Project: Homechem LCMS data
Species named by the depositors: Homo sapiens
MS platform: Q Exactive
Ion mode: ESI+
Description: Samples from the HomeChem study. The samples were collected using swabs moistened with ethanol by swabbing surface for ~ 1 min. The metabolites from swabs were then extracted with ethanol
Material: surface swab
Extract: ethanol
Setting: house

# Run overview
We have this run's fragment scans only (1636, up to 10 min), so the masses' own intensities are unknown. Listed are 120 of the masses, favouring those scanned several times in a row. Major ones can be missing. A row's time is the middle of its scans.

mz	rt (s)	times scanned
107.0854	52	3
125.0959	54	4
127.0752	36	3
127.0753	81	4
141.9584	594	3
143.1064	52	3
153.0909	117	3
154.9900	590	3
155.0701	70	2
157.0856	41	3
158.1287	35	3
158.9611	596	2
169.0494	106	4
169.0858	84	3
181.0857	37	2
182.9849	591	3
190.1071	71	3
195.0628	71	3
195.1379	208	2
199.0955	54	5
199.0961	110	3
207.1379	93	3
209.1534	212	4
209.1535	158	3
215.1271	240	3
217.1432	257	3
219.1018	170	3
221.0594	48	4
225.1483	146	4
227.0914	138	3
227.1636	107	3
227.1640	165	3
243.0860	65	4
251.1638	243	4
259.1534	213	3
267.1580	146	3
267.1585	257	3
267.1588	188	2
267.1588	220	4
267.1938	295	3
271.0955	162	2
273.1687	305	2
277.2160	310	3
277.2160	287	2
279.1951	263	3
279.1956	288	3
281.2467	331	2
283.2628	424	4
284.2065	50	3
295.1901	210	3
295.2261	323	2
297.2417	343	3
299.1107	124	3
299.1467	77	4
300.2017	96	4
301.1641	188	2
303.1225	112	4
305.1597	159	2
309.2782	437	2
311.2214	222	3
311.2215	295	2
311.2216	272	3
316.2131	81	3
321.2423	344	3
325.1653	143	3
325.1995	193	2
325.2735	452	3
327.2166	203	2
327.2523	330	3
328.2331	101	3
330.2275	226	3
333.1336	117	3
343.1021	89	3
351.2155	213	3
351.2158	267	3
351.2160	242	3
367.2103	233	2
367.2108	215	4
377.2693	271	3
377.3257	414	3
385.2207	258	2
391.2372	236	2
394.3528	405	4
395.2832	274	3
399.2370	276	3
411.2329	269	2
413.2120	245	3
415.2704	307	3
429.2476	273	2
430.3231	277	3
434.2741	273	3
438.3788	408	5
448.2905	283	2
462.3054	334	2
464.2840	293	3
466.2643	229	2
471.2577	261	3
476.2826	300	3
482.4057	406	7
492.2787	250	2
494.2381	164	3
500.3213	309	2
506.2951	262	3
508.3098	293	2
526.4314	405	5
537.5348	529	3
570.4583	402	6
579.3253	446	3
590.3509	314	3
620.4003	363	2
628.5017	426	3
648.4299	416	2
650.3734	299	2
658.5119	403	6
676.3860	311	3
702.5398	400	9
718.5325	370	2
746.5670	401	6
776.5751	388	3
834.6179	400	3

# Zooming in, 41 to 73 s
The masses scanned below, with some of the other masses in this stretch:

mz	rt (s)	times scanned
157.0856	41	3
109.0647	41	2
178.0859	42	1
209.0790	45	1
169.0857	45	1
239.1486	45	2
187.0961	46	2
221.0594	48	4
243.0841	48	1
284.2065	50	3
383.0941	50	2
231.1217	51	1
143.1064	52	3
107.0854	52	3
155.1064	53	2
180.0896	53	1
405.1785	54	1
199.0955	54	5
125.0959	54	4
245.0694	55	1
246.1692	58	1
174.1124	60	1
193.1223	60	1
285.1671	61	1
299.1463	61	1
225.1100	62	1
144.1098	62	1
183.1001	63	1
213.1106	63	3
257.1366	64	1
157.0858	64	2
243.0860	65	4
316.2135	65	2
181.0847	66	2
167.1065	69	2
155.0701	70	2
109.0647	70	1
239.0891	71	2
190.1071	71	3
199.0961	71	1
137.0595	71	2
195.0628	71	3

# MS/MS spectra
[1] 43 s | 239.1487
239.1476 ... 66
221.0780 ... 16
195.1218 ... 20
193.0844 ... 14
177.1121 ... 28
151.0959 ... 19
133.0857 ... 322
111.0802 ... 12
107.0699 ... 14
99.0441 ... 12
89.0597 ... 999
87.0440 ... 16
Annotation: The ion is C10H23O6+. Confidence 1.00. Class: Organooxygen compounds. Possibly formed in the source.
Fragment ions: 239.1476 = C10H23O6+ (precursor) | 133.0857 = C6H13O3+ | 89.0597 = C4H9O2+

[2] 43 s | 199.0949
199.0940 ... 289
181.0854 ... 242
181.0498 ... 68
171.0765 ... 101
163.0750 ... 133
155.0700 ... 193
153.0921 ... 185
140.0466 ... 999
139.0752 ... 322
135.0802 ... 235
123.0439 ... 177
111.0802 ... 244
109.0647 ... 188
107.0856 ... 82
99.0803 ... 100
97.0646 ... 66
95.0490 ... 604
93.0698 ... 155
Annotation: Precursor loses H2O to 181.0854, 2 H2O to 163.0750. Low-mass fragments fit 171.0765 C7H11N2O3+, 155.0700 C8H11O3+, 123.0439 C7H7O2+, 111.0802 C7H11O+, 109.0647 C7H9O+, 107.0856 C8H11+, 99.0803 C6H11O+, 97.0646 C6H9O+, 95.0490 C6H7O+, 93.0698 C7H9+. Formula: undetermined. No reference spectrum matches.

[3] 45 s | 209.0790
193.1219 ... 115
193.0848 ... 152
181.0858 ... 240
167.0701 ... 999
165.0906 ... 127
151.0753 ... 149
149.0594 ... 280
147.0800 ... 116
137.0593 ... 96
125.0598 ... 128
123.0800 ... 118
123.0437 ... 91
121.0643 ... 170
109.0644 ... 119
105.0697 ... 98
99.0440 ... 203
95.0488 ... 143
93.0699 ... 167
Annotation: Best ion formula, uncertain: C9H14NaO4+. Another ion of the same compound would help confirm this. Confidence 0.83.
Fragment ions: 167.0701 = C9H11O3+ | 151.0753 = C9H11O2+ | 149.0594 = C9H9O2+ | 137.0593 = C8H9O2+ | 125.0598 = C7H9O2+ (C2H5NaO2 lost) | 123.0437 = C7H7O2+ | 121.0643 = C8H9O+ | 109.0644 = C7H9O+ | 105.0697 = C8H9+ | 99.0440 = C5H7O2+ | 95.0488 = C6H7O+ | 93.0699 = C7H9+

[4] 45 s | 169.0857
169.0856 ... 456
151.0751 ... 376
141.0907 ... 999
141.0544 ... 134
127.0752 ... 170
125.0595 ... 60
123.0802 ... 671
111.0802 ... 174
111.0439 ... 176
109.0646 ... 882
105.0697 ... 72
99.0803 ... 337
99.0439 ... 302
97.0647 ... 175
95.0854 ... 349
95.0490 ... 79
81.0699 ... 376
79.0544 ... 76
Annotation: The ion is C9H13O3+. Confidence 1.00.
Fragment ions: 169.0856 = C9H13O3+ (precursor) | 151.0751 = C9H11O2+ (H2O lost) | 141.0907 = C8H13O2+ (CO lost) | 141.0544 = C7H9O3+ (C2H4 lost) | 127.0752 = C7H11O2+ (C2H2O lost) | 125.0595 = C7H9O2+ (C2H4O lost) | 111.0802 = C7H11O+ (C2H2O2 lost) | 111.0439 = C6H7O2+ (C3H6O lost) | 109.0646 = C7H9O+ (C2H4O2 lost) | 105.0697 = C8H9+ (CH2O2 + H2O lost) | 99.0803 = C6H11O+ (C3H2O2 lost) | 99.0439 = C5H7O2+ (C4H6O lost) | 97.0647 = C6H9O+ (C3H4O2 lost) | 95.0854 = C7H11+ (C2H2O3 lost) | 95.0490 = C6H7O+ (C3H6O2 lost) | 81.0699 = C6H9+ (C3H4O3 lost) | 79.0544 = C6H7+ (C3H6O3 lost)

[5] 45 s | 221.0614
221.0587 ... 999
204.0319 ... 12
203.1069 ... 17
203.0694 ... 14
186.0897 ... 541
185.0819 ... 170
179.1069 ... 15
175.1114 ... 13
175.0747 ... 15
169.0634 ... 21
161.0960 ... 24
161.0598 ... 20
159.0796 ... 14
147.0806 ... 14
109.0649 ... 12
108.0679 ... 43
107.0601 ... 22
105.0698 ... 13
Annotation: Likely formula C10H9ClN4 ([M+H]+, ion C10H10ClN4+). Confidence 0.90.
Fragment ions: 221.0587 = C10H10ClN4+ (precursor) | 186.0897 = C10H10N4+• | 185.0819 = C10H9N4+ (HCl lost) | 107.0601 = C6H7N2+

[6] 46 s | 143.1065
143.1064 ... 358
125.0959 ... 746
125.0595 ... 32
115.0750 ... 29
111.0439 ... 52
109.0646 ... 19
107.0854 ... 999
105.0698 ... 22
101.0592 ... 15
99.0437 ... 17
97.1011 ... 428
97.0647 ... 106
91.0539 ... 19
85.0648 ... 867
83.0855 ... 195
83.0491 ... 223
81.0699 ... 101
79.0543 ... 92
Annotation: Likely formula C8H14O2 ([M+H]+, ion C8H15O2+). Confidence 0.80.
Fragment ions: 143.1064 = C8H15O2+ (precursor) | 107.0854 = C8H11+ (2 H2O lost) | 97.1011 = C7H13+ (CH2O2 lost) | 97.0647 = C6H9O+ (C2H6O lost) | 85.0648 = C5H9O+ (C3H6O lost) | 83.0855 = C6H11+ (C2H4O2 lost) | 83.0491 = C5H7O+ (C3H8O lost) | 81.0699 = C6H9+ (C2H6O2 lost) | 79.0543 = C6H7+

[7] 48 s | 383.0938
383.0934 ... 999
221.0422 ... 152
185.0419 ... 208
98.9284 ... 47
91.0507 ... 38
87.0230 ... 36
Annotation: Likely formula C15H20O10 ([M+Na]+, ion C15H20NaO10+). Confidence 0.78.
Ranked candidates for C15H20O10 [M+Na]+: Glucosyringic acid, COc1cc(C(=O)O)cc(OC)c1OC1OC(CO)C(O)C(O)C1O: 8% | COc1cc(C(=O)O)c(OC)cc1OC1OC(CO)C(O)C(O)C1O (in silico): 7% | Benzoic acid + 1O, 2MeO, O-Hex, COc1cc(C(=O)OC2OC(CO)C(O)C(O)C2O)cc(OC)c1O: 7% | COc1cc(C(=O)OC2OC(CO)C(O)C(O)C2O)cc(O)c1OC: 6% | something else: 72%
Fragment ions: 383.0934 = C15H20NaO10+ (precursor) | 221.0422 = C9H10NaO5+ | 185.0419 = C6H10NaO5+

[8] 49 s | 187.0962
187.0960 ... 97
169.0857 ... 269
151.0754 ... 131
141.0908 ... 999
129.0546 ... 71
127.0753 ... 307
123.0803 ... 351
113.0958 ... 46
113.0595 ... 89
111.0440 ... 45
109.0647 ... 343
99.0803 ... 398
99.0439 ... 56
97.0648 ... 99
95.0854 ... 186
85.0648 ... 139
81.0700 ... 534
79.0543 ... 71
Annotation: Likely formula C9H14O4 ([M+H]+, ion C9H15O4+). Confidence 0.96.
Fragment ions: 187.0960 = C9H15O4+ (precursor) | 169.0857 = C9H13O3+ (H2O lost) | 151.0754 = C9H11O2+ (2 H2O lost) | 141.0908 = C8H13O2+ (CH2O2 lost) | 129.0546 = C6H9O3+ (C3H6O lost) | 127.0753 = C7H11O2+ (C2H4O2 lost) | 113.0958 = C7H13O+ (C2H2O3 lost) | 113.0595 = C6H9O2+ (C3H6O2 lost) | 111.0440 = C6H7O2+ (C3H8O2 lost) | 109.0647 = C7H9O+ (C2H6O3 lost) | 99.0803 = C6H11O+ (C3H4O3 lost) | 99.0439 = C5H7O2+ (C4H8O2 lost) | 97.0648 = C6H9O+ (C3H6O3 lost) | 95.0854 = C7H11+ (C2H4O4 lost) | 85.0648 = C5H9O+ | 81.0700 = C6H9+ | 79.0543 = C6H7+

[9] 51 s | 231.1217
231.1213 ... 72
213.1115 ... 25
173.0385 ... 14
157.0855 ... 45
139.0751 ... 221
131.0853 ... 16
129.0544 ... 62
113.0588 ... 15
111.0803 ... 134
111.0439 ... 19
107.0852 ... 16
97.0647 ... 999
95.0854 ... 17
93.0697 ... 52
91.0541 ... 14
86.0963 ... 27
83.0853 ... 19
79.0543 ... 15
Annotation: Best ion formula, uncertain: C11H19O5+. Another ion of the same compound would help confirm this. Confidence 0.55.
Fragment ions: 231.1213 = C11H19O5+ (precursor) | 157.0855 = C8H13O3+ (C3H6O2 lost) | 139.0751 = C8H11O2+ (C3H8O3 lost) | 129.0544 = C6H9O3+ | 111.0803 = C7H11O+ | 97.0647 = C6H9O+ | 93.0697 = C7H9+

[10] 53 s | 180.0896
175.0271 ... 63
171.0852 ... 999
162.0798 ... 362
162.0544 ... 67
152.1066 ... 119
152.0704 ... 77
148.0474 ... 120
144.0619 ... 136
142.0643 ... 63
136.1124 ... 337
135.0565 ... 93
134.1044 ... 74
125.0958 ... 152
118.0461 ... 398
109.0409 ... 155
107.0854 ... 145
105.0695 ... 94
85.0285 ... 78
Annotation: Precursor loses H2O to 162.0798. Low-mass fragments fit 152.0704 C8H10NO2+, 107.0854 C8H11+, 105.0695 C8H9+. Formula: undetermined. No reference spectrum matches.

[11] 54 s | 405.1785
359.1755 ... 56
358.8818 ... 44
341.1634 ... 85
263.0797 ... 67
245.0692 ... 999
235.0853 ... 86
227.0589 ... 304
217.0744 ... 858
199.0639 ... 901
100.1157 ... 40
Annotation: Tentative formulas, best first: C15H35O8P2+, score 0.10. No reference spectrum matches.

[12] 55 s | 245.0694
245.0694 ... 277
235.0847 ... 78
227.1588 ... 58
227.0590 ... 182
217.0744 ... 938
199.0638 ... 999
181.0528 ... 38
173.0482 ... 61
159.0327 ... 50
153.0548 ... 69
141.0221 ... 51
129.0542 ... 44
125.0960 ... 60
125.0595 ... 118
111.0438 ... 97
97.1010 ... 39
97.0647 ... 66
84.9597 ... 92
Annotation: Likely metal adduct ion. Confidence 0.85.

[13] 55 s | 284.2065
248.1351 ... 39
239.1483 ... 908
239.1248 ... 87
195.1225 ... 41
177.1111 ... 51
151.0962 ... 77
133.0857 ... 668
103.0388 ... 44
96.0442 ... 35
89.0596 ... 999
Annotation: Tentatively 3,6,9,12,15-Pentaoxaheptadecan-1-ol, CCOCCOCCOCCOCCOCCO (C12H26O6, [M+NH4]+). Confidence 0.54. Class: Organooxygen compounds.
Ranked candidates for C12H26O6 [M+NH4]+: 3,6,9,12,15-Pentaoxaheptadecan-1-ol, CCOCCOCCOCCOCCOCCO: 54% | something else: 46%
Fragment ions: 239.1483 = C10H23O6+ (C2H7N lost) | 195.1225 = C8H19O5+ (C4H11NO lost) | 151.0962 = C6H15O4+ | 133.0857 = C6H13O3+ | 103.0388 = C4H7O3+ | 89.0596 = C4H9O2+

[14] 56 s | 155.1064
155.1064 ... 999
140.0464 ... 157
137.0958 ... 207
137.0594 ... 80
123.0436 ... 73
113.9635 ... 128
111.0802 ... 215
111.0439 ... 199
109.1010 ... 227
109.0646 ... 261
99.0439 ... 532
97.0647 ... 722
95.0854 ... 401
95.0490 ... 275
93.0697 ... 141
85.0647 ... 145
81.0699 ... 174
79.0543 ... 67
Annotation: Likely formula C9H14O2 ([M+H]+, ion C9H15O2+). Confidence 0.85.
Fragment ions: 155.1064 = C9H15O2+ (precursor) | 137.0958 = C9H13O+ (H2O lost) | 111.0802 = C7H11O+ (C2H4O lost) | 111.0439 = C6H7O2+ (C3H8 lost) | 109.1010 = C8H13+ (CH2O2 lost) | 109.0646 = C7H9O+ (C2H6O lost) | 99.0439 = C5H7O2+ (C4H8 lost) | 97.0647 = C6H9O+ (C3H6O lost) | 95.0854 = C7H11+ (C2H4O2 lost) | 95.0490 = C6H7O+ (C3H8O lost) | 93.0697 = C7H9+ (C2H6O2 lost) | 85.0647 = C5H9O+ (C4H6O lost) | 81.0699 = C6H9+ (C3H6O2 lost) | 79.0543 = C6H7+ (C3H8O2 lost)

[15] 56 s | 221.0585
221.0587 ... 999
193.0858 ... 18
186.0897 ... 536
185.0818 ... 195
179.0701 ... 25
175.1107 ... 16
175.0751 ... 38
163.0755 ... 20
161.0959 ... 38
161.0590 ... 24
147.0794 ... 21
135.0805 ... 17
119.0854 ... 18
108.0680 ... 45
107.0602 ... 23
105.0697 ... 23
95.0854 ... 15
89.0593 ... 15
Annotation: Likely formula C10H9ClN4 ([M+H]+, ion C10H10ClN4+). This scan alone may not settle the call. Confidence 0.84.
Fragment ions: 221.0587 = C10H10ClN4+ (precursor) | 186.0897 = C10H10N4+• | 185.0818 = C10H9N4+ (HCl lost) | 107.0602 = C6H7N2+ | 105.0697 = C8H9+

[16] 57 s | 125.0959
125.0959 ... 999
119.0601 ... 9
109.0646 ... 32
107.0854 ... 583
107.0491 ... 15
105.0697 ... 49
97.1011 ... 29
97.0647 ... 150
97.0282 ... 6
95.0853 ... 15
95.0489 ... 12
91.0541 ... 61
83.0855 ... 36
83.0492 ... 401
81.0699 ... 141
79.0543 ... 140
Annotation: Elutes with scan 6, and the two masses fit one molecule, C8H14O2, as [M+H]+ there and [M+H-H2O]+ here. The ion is then C8H13O+.
Fragment ions: 109.0646 = C7H9O+ (CH4 lost) | 107.0854 = C8H11+ (H2O lost) | 97.1011 = C7H13+ (CO lost) | 97.0647 = C6H9O+ (C2H4 lost) | 91.0541 = C7H7+ | 83.0855 = C6H11+ (C2H2O lost) | 83.0492 = C5H7O+ (C3H6 lost) | 81.0699 = C6H9+ (C2H4O lost) | 79.0543 = C6H7+ (C2H6O lost)

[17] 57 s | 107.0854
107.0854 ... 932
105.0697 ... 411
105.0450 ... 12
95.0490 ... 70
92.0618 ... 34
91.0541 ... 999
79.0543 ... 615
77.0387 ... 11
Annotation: Comes out with scan 6, and the two masses fit one molecule, C8H14O2, as [M+H]+ there and [M+H-2H2O]+ here. The ion is then C8H11+.
Fragment ions: 107.0854 = C8H11+ (precursor) | 91.0541 = C7H7+ (CH4 lost) | 79.0543 = C6H7+ (C2H4 lost)

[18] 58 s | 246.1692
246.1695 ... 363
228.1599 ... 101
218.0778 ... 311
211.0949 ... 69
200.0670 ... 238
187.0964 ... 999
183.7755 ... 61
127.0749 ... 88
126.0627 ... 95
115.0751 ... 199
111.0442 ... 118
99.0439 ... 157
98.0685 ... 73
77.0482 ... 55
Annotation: Likely formula C12H24NO4 ([M]+, ion C12H24NO4+). Confidence 0.87. Class: Organonitrogen compounds.
Fragment ions: 246.1695 = C12H24NO4+ (precursor) | 228.1599 = C12H22NO3+ (H2O lost) | 187.0964 = C9H15O4+ (C3H9N lost) | 127.0749 = C7H11O2+ | 115.0751 = C6H11O2+ | 111.0442 = C6H7O2+ | 99.0439 = C5H7O2+

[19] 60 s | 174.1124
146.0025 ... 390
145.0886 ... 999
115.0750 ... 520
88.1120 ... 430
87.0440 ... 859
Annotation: Likely formula C8H15NO3 ([M+H]+, ion C8H16NO3+). Confidence 0.92.
Ranked candidates for C8H15NO3 [M+H]+: 1,4,8-trioxaspiro[4.5]decan-6-ylmethanamine, NCC1COCCC12OCCO2: 10% | something else: 90%
Fragment ions: 115.0750 = C6H11O2+ (C2H5NO lost) | 88.1120 = C5H14N+ (C3H2O3 lost) | 87.0440 = C4H7O2+ (C4H9NO lost)

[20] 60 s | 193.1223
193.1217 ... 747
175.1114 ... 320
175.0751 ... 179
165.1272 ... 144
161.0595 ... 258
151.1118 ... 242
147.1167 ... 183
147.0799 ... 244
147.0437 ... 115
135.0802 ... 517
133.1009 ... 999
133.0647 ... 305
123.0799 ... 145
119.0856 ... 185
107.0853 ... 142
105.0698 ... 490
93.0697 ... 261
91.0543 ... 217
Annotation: The ion is C12H17O2+. Confidence 1.00.
Fragment ions: 193.1217 = C12H17O2+ (precursor) | 175.1114 = C12H15O+ (H2O lost) | 165.1272 = C11H17O+ (CO lost) | 151.1118 = C10H15O+ (C2H2O lost) | 147.1167 = C11H15+ (CH2O2 lost) | 147.0799 = C10H11O+ (C2H6O lost) | 133.1009 = C10H13+ (C2H4O2 lost) | 133.0647 = C9H9O+ (C3H8O lost) | 119.0856 = C9H11+ (C3H6O2 lost) | 107.0853 = C8H11+ (C4H6O2 lost) | 105.0698 = C8H9+ (C4H8O2 lost) | 93.0697 = C7H9+ | 91.0543 = C7H7+

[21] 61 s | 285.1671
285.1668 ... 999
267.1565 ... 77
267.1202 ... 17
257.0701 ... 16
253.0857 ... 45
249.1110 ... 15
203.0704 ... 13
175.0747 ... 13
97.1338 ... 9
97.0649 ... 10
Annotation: Best ion formula, uncertain: C13H26NaO5+.

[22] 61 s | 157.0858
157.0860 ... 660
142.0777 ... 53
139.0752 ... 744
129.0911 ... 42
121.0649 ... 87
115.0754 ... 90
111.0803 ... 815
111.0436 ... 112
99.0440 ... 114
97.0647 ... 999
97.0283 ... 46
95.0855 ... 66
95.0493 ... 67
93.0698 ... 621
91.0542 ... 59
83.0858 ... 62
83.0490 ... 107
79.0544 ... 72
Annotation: Likely formula C8H12O3 ([M+H]+, ion C8H13O3+). Confidence 0.90.
Ranked candidates for C8H12O3 [M+H]+: 4-(3-oxobutyl)oxolan-2-one, CC(=O)CCC1COC(=O)C1: 14% | 5-(3-oxobutyl)oxolan-2-one, CC(=O)CCC1CCC(=O)O1: 7% | 5,5-dimethyl-3,3a,6,6a-tetrahydrofuro[3,2-b]furan-2-one, CC1(C)CC2OC(=O)CC2O1: 6% | something else: 73%
Fragment ions: 157.0860 = C8H13O3+ (precursor) | 139.0752 = C8H11O2+ (H2O lost) | 129.0911 = C7H13O2+ (CO lost) | 121.0649 = C8H9O+ (2 H2O lost) | 115.0754 = C6H11O2+ (C2H2O lost) | 111.0803 = C7H11O+ (CH2O2 lost) | 111.0436 = C6H7O2+ (C2H6O lost) | 99.0440 = C5H7O2+ (C3H6O lost) | 97.0647 = C6H9O+ (C2H4O2 lost) | 97.0283 = C5H5O2+ (C3H8O lost) | 95.0855 = C7H11+ (CH2O3 lost) | 95.0493 = C6H7O+ (C2H6O2 lost) | 93.0698 = C7H9+ (CH2O2 + H2O lost) | 91.0542 = C7H7+ | 83.0858 = C6H11+ (C2H2O3 lost) | 83.0490 = C5H7O+ (C3H6O2 lost) | 79.0544 = C6H7+ (C2H6O3 lost)

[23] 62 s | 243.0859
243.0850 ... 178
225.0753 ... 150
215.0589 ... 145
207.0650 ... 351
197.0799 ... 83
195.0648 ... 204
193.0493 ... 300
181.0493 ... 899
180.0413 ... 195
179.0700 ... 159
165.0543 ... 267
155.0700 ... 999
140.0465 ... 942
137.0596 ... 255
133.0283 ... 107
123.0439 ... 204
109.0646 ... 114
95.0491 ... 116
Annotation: Likely formula C11H14O6 ([M+H]+, ion C11H15O6+). Confidence 1.00. Class: Organooxygen compounds.
Ranked candidates for C11H14O6 [M+H]+: 2,3-dihydroxy-1-(4-hydroxy-3,5-dimethoxyphenyl)propan-1-one, COc1cc(C(=O)C(O)CO)cc(OC)c1O: 48% | methyl 2-hydroxy-2-(4-hydroxy-3,5-dimethoxyphenyl)acetate, COC(=O)C(O)c1cc(OC)c(O)c(OC)c1: 4% | something else: 48%
Fragment ions: 243.0850 = C11H15O6+ (precursor) | 225.0753 = C11H13O5+ (H2O lost) | 207.0650 = C11H11O4+ (2 H2O lost) | 197.0799 = C10H13O4+ (CH2O2 lost) | 195.0648 = C10H11O4+ (CH4O2 lost) | 193.0493 = C10H9O4+ | 181.0493 = C9H9O4+ (C2H6O2 lost) | 180.0413 = C9H8O4+• | 179.0700 = C10H11O3+ (CH2O2 + H2O lost) | 165.0543 = C9H9O3+ (C2H6O3 lost) | 155.0700 = C8H11O3+ (C3H4O3 lost) | 140.0465 = C7H8O3+• | 137.0596 = C8H9O2+ | 133.0283 = C8H5O2+ | 123.0439 = C7H7O2+ | 109.0646 = C7H9O+ | 95.0491 = C6H7O+

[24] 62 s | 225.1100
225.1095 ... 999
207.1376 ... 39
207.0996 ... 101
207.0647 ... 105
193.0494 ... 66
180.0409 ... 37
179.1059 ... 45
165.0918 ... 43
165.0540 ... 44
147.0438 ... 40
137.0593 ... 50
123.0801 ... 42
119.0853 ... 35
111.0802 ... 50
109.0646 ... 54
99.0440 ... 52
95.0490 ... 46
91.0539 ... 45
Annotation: Best ion formula, uncertain: C10H18NaO4+. This scan alone may not settle the call. Confidence 0.75.
Fragment ions: 225.1095 = C10H18NaO4+ (precursor) | 207.0996 = C10H16NaO3+ (H2O lost) | 137.0593 = C8H9O2+ | 119.0853 = C9H11+ | 111.0802 = C7H11O+ | 109.0646 = C7H9O+ | 99.0440 = C5H7O2+ | 95.0490 = C6H7O+ | 91.0539 = C7H7+

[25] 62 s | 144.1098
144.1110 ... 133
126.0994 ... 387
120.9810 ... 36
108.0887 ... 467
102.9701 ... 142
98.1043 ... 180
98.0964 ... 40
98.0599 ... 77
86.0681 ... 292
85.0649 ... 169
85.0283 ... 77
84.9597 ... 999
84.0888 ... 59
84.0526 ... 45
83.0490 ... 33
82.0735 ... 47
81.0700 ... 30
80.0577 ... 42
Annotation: The ion is C8H15O2+. The selected precursor is its M+1 isotope peak.

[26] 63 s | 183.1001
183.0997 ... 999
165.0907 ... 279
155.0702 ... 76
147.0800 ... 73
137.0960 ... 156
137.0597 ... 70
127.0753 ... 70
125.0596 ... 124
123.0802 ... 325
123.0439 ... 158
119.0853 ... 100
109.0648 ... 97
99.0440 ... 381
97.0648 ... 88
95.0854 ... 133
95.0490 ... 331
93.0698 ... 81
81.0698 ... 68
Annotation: Precursor loses H2O to 165.0907, 2 H2O to 147.0800, CH2O2 + H2O to 119.0853. Low-mass fragments fit 155.0702 C8H11O3+, 137.0960 C9H13O+, 127.0753 C7H11O2+, 125.0596 C7H9O2+, 123.0439 C7H7O2+, 119.0853 C9H11+, 109.0648 C7H9O+, 99.0440 C5H7O2+, 97.0648 C6H9O+, 95.0854 C7H11+, 95.0490 C6H7O+, 93.0698 C7H9+, 81.0698 C6H9+. Formula: undetermined. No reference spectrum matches.

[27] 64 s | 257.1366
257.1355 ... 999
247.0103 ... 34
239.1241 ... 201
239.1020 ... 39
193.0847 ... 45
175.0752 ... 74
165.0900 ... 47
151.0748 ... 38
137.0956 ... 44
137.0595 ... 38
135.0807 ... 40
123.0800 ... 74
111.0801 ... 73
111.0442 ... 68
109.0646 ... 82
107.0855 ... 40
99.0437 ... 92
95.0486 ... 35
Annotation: Low-mass fragments fit 111.0442 C6H7O2+, 109.0646 C7H9O+, 107.0855 C8H11+. Formula: undetermined. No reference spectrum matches.

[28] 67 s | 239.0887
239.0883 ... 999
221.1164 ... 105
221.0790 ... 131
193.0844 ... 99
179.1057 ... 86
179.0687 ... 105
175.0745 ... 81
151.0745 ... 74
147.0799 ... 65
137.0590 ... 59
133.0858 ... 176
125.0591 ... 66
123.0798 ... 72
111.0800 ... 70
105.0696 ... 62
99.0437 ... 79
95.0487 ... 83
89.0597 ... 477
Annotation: Likely formula C10H16O5 ([M+Na]+, ion C10H16NaO5+). This scan alone may not settle the call. Confidence 0.85.
Fragment ions: 239.0883 = C10H16NaO5+ (precursor) | 221.0790 = C10H14NaO4+ (H2O lost) | 151.0745 = C9H11O2+ | 147.0799 = C10H11O+ | 137.0590 = C8H9O2+ | 133.0858 = C6H13O3+ | 125.0591 = C7H9O2+ | 111.0800 = C7H11O+ | 105.0696 = C8H9+ | 99.0437 = C5H7O2+ | 95.0487 = C6H7O+ | 89.0597 = C4H9O2+

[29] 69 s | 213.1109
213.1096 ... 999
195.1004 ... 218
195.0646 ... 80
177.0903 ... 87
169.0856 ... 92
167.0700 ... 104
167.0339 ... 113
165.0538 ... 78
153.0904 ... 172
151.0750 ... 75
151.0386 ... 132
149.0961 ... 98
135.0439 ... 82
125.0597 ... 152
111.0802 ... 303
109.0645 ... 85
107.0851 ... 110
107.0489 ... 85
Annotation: Precursor loses H2O to 195.1004, C2H6O to 167.0700, C2H4O2 to 153.0904, CH2O2 + H2O to 149.0961. Low-mass fragments fit 149.0961 C10H13O+, 125.0597 C7H9O2+, 111.0802 C7H11O+, 107.0851 C8H11+, 107.0489 C7H7O+. Formula: undetermined. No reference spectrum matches.

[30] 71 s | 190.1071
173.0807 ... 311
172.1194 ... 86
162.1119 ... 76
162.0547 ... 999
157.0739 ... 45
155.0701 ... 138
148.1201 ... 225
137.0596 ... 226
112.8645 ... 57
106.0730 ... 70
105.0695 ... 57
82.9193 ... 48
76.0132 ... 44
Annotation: The ion is C8H16NO4+. This scan alone may not settle the call.

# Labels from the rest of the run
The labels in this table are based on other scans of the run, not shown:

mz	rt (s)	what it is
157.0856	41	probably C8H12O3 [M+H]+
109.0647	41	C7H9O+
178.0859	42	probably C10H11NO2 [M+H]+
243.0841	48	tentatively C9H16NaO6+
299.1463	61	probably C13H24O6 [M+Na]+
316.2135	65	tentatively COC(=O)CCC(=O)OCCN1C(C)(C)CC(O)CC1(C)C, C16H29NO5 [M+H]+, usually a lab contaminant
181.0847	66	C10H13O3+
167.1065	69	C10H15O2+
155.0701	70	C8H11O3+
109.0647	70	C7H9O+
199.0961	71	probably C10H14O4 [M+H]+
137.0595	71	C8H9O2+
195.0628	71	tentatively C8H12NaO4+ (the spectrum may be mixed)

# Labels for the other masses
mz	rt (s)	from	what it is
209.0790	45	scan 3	tentatively C9H14NaO4+
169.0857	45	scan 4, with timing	probably [M+H-H2O]+ of the molecule that gives 187.0961 (C9H14O4)
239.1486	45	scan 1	C10H23O6+
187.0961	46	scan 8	probably C9H14O4 [M+H]+
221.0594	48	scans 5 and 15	probably C10H9ClN4 [M+H]+
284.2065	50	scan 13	tentatively 3,6,9,12,15-Pentaoxaheptadecan-1-ol, C12H26O6 [M+NH4]+, usually a lab contaminant
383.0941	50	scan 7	probably C15H20O10 [M+Na]+
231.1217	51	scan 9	tentatively C11H19O5+
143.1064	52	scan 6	probably C8H14O2 [M+H]+
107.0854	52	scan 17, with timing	probably [M+H-2H2O]+ of the molecule that gives 143.1064 (C8H14O2)
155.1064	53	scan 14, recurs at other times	probably C9H14O2 [M+H]+ (perhaps background, or a peak's tail)
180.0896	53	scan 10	no label
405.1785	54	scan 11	no label
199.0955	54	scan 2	no label
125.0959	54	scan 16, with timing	probably [M+H-H2O]+ of the molecule that gives 143.1064 (C8H14O2)
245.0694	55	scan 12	probably a metal adduct ion
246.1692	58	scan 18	probably C12H24NO4 [M]+
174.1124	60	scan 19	probably C8H15NO3 [M+H]+
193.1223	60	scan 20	C12H17O2+
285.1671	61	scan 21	tentatively C13H26NaO5+
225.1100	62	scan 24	tentatively C10H18NaO4+
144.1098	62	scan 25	perhaps an isotope peak of C8H15O2+
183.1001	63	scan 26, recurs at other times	no label (perhaps background, or a peak's tail)
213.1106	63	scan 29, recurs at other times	no label (perhaps background, or a peak's tail)
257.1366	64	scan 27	no label
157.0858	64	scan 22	probably C8H12O3 [M+H]+
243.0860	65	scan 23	probably C11H14O6 [M+H]+
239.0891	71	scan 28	probably C10H16O5 [M+Na]+
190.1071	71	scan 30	probably C8H16NO4+

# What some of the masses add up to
- At 46 s, 2 masses probably come from one molecule, C9H14O4: 187.0961 [M+H]+ and 169.0857 [M+H-H2O]+.
- At 52 s, 3 masses probably come from one molecule, C8H14O2: 143.1064 [M+H]+, 125.0959 [M+H-H2O]+ and 107.0854 [M+H-2H2O]+.